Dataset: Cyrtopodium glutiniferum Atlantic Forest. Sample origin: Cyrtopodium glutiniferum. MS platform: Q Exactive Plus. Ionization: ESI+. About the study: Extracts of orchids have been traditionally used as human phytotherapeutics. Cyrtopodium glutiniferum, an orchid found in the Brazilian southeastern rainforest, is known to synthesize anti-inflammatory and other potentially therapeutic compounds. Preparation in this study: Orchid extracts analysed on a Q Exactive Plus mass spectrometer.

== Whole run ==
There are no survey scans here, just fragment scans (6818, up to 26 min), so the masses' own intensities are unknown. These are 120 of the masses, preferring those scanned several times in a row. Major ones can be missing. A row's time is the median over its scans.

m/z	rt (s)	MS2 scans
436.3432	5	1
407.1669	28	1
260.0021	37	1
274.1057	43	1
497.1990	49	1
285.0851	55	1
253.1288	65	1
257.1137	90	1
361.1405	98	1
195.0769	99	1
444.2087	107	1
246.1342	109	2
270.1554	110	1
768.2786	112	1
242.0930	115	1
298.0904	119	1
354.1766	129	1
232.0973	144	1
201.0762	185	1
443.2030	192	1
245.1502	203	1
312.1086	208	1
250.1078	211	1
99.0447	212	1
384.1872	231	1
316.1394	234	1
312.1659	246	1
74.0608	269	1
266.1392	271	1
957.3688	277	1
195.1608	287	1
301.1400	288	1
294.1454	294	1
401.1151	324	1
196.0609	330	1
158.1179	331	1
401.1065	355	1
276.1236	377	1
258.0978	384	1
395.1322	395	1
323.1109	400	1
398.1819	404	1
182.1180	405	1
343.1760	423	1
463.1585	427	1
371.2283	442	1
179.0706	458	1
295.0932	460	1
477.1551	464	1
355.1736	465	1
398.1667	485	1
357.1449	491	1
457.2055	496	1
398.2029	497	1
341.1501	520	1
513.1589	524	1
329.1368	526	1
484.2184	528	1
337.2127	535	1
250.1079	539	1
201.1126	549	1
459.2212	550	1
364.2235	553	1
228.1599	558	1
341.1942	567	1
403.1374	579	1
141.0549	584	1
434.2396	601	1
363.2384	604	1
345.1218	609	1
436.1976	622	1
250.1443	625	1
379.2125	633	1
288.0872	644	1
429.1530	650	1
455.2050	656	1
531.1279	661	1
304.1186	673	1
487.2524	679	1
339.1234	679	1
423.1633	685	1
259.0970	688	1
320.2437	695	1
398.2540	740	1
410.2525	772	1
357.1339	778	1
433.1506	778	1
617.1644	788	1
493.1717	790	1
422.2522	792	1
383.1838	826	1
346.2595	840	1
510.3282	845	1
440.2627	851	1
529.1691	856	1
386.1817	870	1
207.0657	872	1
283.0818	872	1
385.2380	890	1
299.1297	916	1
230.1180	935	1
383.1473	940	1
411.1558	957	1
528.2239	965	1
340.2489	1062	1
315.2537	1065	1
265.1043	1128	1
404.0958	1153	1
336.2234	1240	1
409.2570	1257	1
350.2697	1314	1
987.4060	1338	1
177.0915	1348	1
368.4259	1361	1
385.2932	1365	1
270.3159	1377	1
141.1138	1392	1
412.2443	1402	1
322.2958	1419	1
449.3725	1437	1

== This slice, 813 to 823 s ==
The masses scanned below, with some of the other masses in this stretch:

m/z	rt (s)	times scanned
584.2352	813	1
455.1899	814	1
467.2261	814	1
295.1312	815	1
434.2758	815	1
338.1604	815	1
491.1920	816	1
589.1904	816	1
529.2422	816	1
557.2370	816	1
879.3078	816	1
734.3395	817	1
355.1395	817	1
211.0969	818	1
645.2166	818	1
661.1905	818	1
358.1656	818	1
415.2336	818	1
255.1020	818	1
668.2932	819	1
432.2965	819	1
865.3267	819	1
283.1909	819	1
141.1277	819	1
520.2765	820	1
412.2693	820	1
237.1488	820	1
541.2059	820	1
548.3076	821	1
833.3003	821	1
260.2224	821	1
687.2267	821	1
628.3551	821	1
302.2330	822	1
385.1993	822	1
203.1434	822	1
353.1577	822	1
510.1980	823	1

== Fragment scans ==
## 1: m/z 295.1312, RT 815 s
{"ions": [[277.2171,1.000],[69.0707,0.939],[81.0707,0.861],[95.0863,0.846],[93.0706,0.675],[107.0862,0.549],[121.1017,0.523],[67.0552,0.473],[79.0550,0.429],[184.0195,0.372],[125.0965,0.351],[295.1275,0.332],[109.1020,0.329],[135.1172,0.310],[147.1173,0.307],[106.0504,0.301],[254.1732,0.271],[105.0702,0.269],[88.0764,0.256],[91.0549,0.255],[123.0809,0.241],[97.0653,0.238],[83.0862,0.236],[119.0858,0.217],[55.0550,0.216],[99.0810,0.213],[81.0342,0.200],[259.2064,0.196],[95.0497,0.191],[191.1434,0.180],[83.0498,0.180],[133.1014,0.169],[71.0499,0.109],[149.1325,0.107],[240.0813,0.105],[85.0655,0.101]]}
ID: By mass alone: 147.1173 C11H15+, 135.1172 C10H15+, 125.0965 C8H13O+, 123.0809 C8H11O+, 121.1017 C9H13+, 119.0858 C9H11+, 109.1020 C8H13+, 107.0862 C8H11+, 106.0504 C3H8NO3+, 105.0702 C8H9+, 99.0810 C6H11O+, 97.0653 C6H9O+, 95.0863 C7H11+, 95.0497 C6H7O+, 93.0706 C7H9+, 91.0549 C7H7+, 88.0764 C4H10NO+, 85.0655 C5H9O+, 83.0862 C6H11+, 83.0498 C5H7O+, 81.0707 C6H9+, 81.0342 C5H5O+, 79.0550 C6H7+, 71.0499 C4H7O+, 69.0707 C5H9+, 55.0550 C4H7+. Often a marker: 91.0549 (benzyl or tropylium); isomers are possible.

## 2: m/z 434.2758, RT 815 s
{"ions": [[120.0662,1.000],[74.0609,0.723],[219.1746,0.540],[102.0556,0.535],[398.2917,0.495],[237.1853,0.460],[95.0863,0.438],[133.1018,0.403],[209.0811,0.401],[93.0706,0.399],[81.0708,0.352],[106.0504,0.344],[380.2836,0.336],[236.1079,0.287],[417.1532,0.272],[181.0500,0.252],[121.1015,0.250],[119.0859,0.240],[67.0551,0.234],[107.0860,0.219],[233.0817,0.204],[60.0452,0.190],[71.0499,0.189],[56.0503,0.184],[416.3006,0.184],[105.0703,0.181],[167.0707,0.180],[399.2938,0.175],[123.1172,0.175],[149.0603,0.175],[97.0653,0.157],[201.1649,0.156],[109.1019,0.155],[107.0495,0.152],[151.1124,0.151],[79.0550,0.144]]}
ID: Tentative composition C21H40NO8+. This spectrum alone may not be enough to confirm it.
Peak assignments: 67.0551 C5H7+ | 71.0499 C4H7O+ | 79.0550 C6H7+ | 81.0708 C6H9+ | 93.0706 C7H9+ | 95.0863 C7H11+ | 97.0653 C6H9O+ | 105.0703 C8H9+ | 107.0495 C7H7O+ | 107.0860 C8H11+ | 109.1019 C8H13+ | 119.0859 C9H11+ | 121.1015 C9H13+ | 123.1172 C9H15+ | 133.1018 C10H13+ | 149.0603 C9H9O2+ | 151.1124 C10H15O+ | 167.0707 C9H11O3+ | 181.0500 C9H9O4+ | 201.1649 C15H21+ | 209.0811 C11H13O4+ | 219.1746 C15H23O+ | 233.0817 C13H13O4+ | 236.1079 C16H14NO+ | 237.1853 C15H25O2+

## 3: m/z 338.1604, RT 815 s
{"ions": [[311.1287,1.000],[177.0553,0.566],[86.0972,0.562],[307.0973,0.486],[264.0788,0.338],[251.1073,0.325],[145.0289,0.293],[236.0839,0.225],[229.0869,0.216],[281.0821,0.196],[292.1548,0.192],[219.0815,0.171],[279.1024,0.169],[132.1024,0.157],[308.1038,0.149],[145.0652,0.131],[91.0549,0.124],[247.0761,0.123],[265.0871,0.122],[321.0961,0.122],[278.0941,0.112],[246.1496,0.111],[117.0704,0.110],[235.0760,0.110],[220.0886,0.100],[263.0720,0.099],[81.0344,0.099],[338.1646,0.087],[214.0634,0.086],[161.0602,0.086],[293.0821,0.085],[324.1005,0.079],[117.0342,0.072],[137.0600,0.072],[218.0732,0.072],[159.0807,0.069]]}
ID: Tentative composition C17H24NO6+. This scan alone may not settle the call.

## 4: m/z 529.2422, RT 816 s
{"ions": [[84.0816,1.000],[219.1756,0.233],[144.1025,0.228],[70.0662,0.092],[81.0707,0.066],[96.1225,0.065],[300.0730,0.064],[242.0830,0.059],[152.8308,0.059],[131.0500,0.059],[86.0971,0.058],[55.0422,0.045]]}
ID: By mass alone: 144.1025 C7H14NO2+, 86.0971 C5H12N+, 84.0816 C5H10N+, 81.0707 C6H9+. Often a marker: 84.0816 (lysine or pipecolate immonium); isomers are possible.

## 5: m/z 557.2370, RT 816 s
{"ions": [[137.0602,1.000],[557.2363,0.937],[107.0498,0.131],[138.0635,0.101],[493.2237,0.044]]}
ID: Likely formula C28H38O10 ([M+Na]+, ion C28H38NaO10+).
Peak assignments: 107.0498 C7H7O+ | 137.0602 C8H9O2+ | 493.2237 C27H34NaO7+ | 557.2363 C28H38NaO10+ precursor

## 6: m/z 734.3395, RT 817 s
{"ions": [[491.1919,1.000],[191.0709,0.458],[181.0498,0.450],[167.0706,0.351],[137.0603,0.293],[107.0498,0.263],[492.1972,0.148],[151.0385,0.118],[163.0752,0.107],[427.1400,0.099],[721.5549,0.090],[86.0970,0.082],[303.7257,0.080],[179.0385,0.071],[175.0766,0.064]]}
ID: Tentative composition C37H52NO14+.
Peak assignments: 86.0970 C5H12N+ | 107.0498 C7H7O+ | 137.0603 C8H9O2+ | 167.0706 C9H11O3+ | 175.0766 C11H11O2+ | 181.0498 C9H9O4+ | 191.0709 C11H11O3+ | 427.1400 C23H23O8+

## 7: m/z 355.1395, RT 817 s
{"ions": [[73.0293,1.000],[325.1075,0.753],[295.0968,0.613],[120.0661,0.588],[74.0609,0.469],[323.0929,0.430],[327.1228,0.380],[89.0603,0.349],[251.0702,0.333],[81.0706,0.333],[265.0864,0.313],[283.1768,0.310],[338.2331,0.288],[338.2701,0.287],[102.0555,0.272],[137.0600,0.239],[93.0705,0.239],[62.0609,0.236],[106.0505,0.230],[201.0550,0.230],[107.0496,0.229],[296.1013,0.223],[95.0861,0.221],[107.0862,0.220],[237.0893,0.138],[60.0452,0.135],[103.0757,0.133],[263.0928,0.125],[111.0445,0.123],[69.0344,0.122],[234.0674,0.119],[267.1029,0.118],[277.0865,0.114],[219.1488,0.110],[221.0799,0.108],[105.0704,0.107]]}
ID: Tentative composition C17H23O8+. This spectrum alone may not be enough to confirm it.

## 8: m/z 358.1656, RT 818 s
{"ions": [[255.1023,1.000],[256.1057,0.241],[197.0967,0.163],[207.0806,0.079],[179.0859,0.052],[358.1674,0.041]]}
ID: Tentative composition C20H24NO5+.
Peak assignments: 179.0859 C14H11+ | 197.0967 C14H13O+ | 207.0806 C15H11O+ | 255.1023 C16H15O3+ | 358.1674 C20H24NO5+ precursor

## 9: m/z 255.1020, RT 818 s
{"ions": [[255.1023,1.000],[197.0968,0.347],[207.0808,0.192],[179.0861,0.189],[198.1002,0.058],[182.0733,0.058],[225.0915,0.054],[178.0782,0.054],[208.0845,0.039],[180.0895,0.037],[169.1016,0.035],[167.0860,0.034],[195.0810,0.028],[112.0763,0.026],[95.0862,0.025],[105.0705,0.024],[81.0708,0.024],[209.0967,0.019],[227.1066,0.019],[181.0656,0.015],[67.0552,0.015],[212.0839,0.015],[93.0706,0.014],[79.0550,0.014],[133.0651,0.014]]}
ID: Likely formula C16H14O3 ([M+H]+, ion C16H15O3+).
Peak assignments: 67.0552 C5H7+ | 79.0550 C6H7+ | 81.0708 C6H9+ | 93.0706 C7H9+ | 105.0705 C8H9+ | 133.0651 C9H9O+ | 167.0860 C13H11+ | 169.1016 C13H13+ | 178.0782 C14H10+• | 179.0861 C14H11+ | 181.0656 C13H9O+ | 182.0733 C13H10O+• | 195.0810 C14H11O+ | 197.0968 C14H13O+ | 207.0808 C15H11O+ | 209.0967 C15H13O+ | 225.0915 C15H13O2+ | 255.1023 C16H15O3+ precursor

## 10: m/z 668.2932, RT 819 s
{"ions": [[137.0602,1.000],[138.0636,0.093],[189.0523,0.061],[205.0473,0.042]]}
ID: Tentative composition C32H46NO14+.
Peak assignments: 137.0602 C8H9O2+

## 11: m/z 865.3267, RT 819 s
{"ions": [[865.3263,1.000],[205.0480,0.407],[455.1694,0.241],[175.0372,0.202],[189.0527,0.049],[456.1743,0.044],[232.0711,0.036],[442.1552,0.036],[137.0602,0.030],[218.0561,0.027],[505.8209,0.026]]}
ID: Tentative composition C43H54NaO17+.
Peak assignments: 137.0602 C8H9O2+ | 175.0372 C8H8NaO3+ | 189.0527 C9H10NaO3+ | 205.0480 C9H10NaO4+ | 455.1694 C23H28NaO8+ | 865.3263 C43H54NaO17+ precursor
Ranked candidates for C43H54O17 [M+Na]+: COc1cc(C(O)C(CO)Oc2c(OC)cc(C(O)C(CO)Oc3c(OC)cc(C4OCC(Cc5cc(OC)c(O)c(OC)c5)C4CO)cc3OC)cc2OC)ccc1O (in silico) 0.14 | something else 0.86

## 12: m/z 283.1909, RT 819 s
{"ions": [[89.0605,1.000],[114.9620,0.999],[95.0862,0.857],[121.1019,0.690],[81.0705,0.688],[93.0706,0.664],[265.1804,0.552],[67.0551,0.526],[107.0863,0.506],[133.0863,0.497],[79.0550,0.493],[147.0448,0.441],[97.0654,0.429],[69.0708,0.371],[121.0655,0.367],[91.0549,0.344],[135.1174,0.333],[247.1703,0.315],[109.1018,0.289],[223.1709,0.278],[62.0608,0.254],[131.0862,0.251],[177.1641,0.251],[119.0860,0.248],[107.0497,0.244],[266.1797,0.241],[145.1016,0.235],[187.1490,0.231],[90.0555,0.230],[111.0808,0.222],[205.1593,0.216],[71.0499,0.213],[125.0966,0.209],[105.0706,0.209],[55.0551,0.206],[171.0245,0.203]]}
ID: Likely formula C16H26O4 ([M+H]+, ion C16H27O4+).
Peak assignments: 55.0551 C4H7+ | 67.0551 C5H7+ | 69.0708 C5H9+ | 71.0499 C4H7O+ | 79.0550 C6H7+ | 81.0705 C6H9+ | 91.0549 C7H7+ | 93.0706 C7H9+ | 95.0862 C7H11+ | 97.0654 C6H9O+ | 105.0706 C8H9+ | 107.0497 C7H7O+ | 107.0863 C8H11+ | 109.1018 C8H13+ | 111.0808 C7H11O+ | 119.0860 C9H11+ | 121.0655 C8H9O+ | 121.1019 C9H13+ | 125.0966 C8H13O+ | 131.0862 C10H11+ | 135.1174 C10H15+ | 145.1016 C11H13+ | 147.0448 C9H7O2+ | 177.1641 C13H21+ | 187.1490 C14H19+ | 205.1593 C14H21O+ | 223.1709 C14H23O2+ | 247.1703 C16H23O2+ | 265.1804 C16H25O3+

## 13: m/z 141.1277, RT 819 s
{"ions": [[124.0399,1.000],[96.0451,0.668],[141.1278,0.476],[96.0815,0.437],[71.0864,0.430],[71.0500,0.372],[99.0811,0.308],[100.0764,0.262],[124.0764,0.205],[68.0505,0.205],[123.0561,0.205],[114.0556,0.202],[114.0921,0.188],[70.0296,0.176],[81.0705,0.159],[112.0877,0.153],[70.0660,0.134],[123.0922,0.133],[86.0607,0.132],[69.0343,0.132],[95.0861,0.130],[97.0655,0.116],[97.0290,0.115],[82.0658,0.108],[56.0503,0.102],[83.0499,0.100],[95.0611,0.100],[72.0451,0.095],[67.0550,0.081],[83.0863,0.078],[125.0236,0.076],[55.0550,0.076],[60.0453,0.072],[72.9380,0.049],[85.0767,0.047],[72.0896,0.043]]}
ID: Neutral losses: C3H6 to 99.0811, C2H6O to 95.0861. By mass alone: 112.0877 C5H10N3+, 99.0811 C6H11O+, 97.0655 C6H9O+, 96.0815 C6H10N+, 95.0861 C7H11+, 83.0863 C6H11+, 83.0499 C5H7O+, 82.0658 C5H8N+, 81.0705 C6H9+, 71.0864 C5H11+, 69.0343 C4H5O+, 67.0550 C5H7+.

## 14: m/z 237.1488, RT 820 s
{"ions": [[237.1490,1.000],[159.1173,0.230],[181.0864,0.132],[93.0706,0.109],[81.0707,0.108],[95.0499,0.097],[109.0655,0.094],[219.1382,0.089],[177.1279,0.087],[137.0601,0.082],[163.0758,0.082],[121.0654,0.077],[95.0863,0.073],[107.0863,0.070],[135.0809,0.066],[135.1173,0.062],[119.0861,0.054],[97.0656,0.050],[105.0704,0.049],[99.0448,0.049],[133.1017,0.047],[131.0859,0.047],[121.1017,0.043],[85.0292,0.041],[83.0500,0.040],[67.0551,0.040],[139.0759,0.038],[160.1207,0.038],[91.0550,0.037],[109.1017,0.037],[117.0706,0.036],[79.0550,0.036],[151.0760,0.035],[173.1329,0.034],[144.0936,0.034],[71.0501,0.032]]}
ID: Likely formula C14H20O3 ([M+H]+, ion C14H21O3+).
Peak assignments: 67.0551 C5H7+ | 71.0501 C4H7O+ | 79.0550 C6H7+ | 81.0707 C6H9+ | 83.0500 C5H7O+ | 85.0292 C4H5O2+ | 91.0550 C7H7+ | 93.0706 C7H9+ | 95.0499 C6H7O+ | 95.0863 C7H11+ | 97.0656 C6H9O+ | 99.0448 C5H7O2+ | 105.0704 C8H9+ | 107.0863 C8H11+ | 109.0655 C7H9O+ | 109.1017 C8H13+ | 117.0706 C9H9+ | 119.0861 C9H11+ | 121.0654 C8H9O+ | 121.1017 C9H13+ | 131.0859 C10H11+ | 133.1017 C10H13+ | 135.0809 C9H11O+ | 135.1173 C10H15+ | 137.0601 C8H9O2+ | 139.0759 C8H11O2+ | 144.0936 C11H12+• | 151.0760 C9H11O2+ | 159.1173 C12H15+ | 163.0758 C10H11O2+ | 173.1329 C13H17+ | 177.1279 C12H17O+ | 181.0864 C10H13O3+ | 219.1382 C14H19O2+ | 237.1490 C14H21O3+ precursor

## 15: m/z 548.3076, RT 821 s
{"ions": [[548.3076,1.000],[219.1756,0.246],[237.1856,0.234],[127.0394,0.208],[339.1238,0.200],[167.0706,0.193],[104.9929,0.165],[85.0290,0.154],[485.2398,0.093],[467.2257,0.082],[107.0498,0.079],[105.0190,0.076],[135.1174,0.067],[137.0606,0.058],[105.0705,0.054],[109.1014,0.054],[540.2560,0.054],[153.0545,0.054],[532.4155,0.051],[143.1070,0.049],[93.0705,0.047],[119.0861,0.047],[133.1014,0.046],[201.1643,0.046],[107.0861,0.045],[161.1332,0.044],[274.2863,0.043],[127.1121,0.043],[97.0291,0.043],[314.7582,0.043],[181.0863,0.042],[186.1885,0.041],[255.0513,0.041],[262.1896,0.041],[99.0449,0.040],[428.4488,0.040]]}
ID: Tentative composition C26H46NO11+. Likely class: Prenol lipids.
Peak assignments: 85.0290 C4H5O2+ | 93.0705 C7H9+ | 97.0291 C5H5O2+ | 99.0449 C5H7O2+ | 105.0190 C3H5O4+ | 105.0705 C8H9+ | 107.0498 C7H7O+ | 107.0861 C8H11+ | 109.1014 C8H13+ | 119.0861 C9H11+ | 127.0394 C6H7O3+ | 127.1121 C8H15O+ | 133.1014 C10H13+ | 135.1174 C10H15+ | 137.0606 C8H9O2+ | 143.1070 C8H15O2+ | 153.0545 C8H9O3+ | 161.1332 C12H17+ | 167.0706 C9H11O3+ | 181.0863 C10H13O3+ | 201.1643 C15H21+ | 219.1756 C15H23O+ | 237.1856 C15H25O2+ | 255.0513 C11H11O7+ | 485.2398 C24H37O10+ | 548.3076 C26H46NO11+ precursor

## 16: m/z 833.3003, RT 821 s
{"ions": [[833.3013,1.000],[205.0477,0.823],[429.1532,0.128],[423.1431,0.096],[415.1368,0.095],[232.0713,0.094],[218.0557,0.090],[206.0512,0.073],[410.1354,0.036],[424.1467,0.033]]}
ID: [M+Na]+ of C42H50O16; a weak lead is COc1cc(C(O)C(CO)Oc2c(OC)cc(C(O)C(CO)Oc3c(OC)cc(C4Oc5c(OC)cc(C=CCO)cc5C4CO)cc3OC)cc2OC)ccc1O or something close to it.
Peak assignments: 205.0477 C9H10NaO4+ | 218.0557 C10H11NaO4+• | 232.0713 C11H13NaO4+• | 423.1431 C22H24NaO7+ | 429.1532 C21H26NaO8+ | 833.3013 C42H50NaO16+ precursor
Ranked candidates for C42H50O16 [M+Na]+: COc1cc(C(O)C(CO)Oc2c(OC)cc(C(O)C(CO)Oc3c(OC)cc(C4Oc5c(OC)cc(C=CCO)cc5C4CO)cc3OC)cc2OC)ccc1O 0.32 | COc1cc(C(O)C(CO)Oc2c(OC)cc(C3OCC4C(c5cc(OC)c(OC(CO)C(O)c6ccc(O)c(OC)c6)c(OC)c5)OCC34)cc2OC)ccc1O 0.05 | Phyllostadimer A, COc1cc(C(O)C2COC(c3cc(OC)c(O)c(OC)c3)C(C3COC(C(O)c4ccc(O)c(OC)c4)COC3c3cc(OC)c(O)c(OC)c3)CO2)ccc1O 0.04 | COc1cc(C(O)C(CO)Oc2c(OC)cc(C3OCC4C(c5cc(OC)c(OC(CO)C(O)c6cccc(O)c6OC)c(OC)c5)OCC34)cc2OC)ccc1O 0.04 | something else 0.55

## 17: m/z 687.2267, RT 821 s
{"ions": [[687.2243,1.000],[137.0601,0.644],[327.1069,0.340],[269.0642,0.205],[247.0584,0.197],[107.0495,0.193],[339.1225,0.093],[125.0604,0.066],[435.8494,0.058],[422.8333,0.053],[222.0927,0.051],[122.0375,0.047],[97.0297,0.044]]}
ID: By mass alone: 125.0604 C7H9O2+, 107.0495 C7H7O+.

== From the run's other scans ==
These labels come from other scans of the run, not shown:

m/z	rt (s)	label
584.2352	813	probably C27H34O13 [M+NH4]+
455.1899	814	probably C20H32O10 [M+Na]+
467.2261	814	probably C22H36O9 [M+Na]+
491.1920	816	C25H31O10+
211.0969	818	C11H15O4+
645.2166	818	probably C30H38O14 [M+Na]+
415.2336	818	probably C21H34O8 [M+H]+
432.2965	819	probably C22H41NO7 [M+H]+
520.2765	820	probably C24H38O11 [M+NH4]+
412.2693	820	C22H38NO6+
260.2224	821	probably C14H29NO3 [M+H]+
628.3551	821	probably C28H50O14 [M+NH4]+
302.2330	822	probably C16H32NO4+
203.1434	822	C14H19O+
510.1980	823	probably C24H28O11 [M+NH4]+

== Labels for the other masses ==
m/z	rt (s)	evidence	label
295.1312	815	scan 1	no label
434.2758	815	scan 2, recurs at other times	tentatively C21H40NO8+ (perhaps background, or a peak's tail)
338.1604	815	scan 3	tentatively C17H24NO6+
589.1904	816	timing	probably [M+Na]+ of the molecule that gives 584.2352 (C27H34O13)
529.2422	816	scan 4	no label
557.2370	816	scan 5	probably C28H38O10 [M+Na]+
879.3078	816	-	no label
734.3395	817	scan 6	tentatively C37H52NO14+
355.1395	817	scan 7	tentatively C17H23O8+
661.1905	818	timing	probably [M+K]+ of the molecule that gives 645.2166 (C30H38O14)
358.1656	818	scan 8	tentatively C20H24NO5+
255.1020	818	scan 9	probably C16H14O3 [M+H]+
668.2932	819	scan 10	tentatively C32H46NO14+
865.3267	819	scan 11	tentatively C43H54NaO17+
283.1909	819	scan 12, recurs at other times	probably C16H26O4 [M+H]+ (perhaps background, or a peak's tail)
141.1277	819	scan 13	no label
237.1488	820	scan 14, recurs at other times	probably C14H20O3 [M+H]+ (perhaps background, or a peak's tail)
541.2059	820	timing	probably [M+K]+ of the molecule that gives 520.2765 (C24H38O11)
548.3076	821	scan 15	tentatively C26H46NO11+
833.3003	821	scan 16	tentatively COc1cc(C(O)C(CO)Oc2c(OC)cc(C(O)C(CO)Oc3c(OC)cc(C4Oc5c(OC)cc(C=CCO)cc5C4CO)cc3OC)cc2OC)ccc1O or an isomer, C42H50O16 [M+Na]+
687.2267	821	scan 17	no label
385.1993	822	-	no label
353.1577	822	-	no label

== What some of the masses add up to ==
- At 813 s, 2 masses probably come from one molecule, C27H34O13: 584.2352 [M+NH4]+ and 589.1904 [M+Na]+.
- At 818 s, 2 masses probably come from one molecule, C30H38O14: 645.2166 [M+Na]+ and 661.1905 [M+K]+.
- At 820 s, 2 masses probably come from one molecule, C24H38O11: 520.2765 [M+NH4]+ and 541.2059 [M+K]+.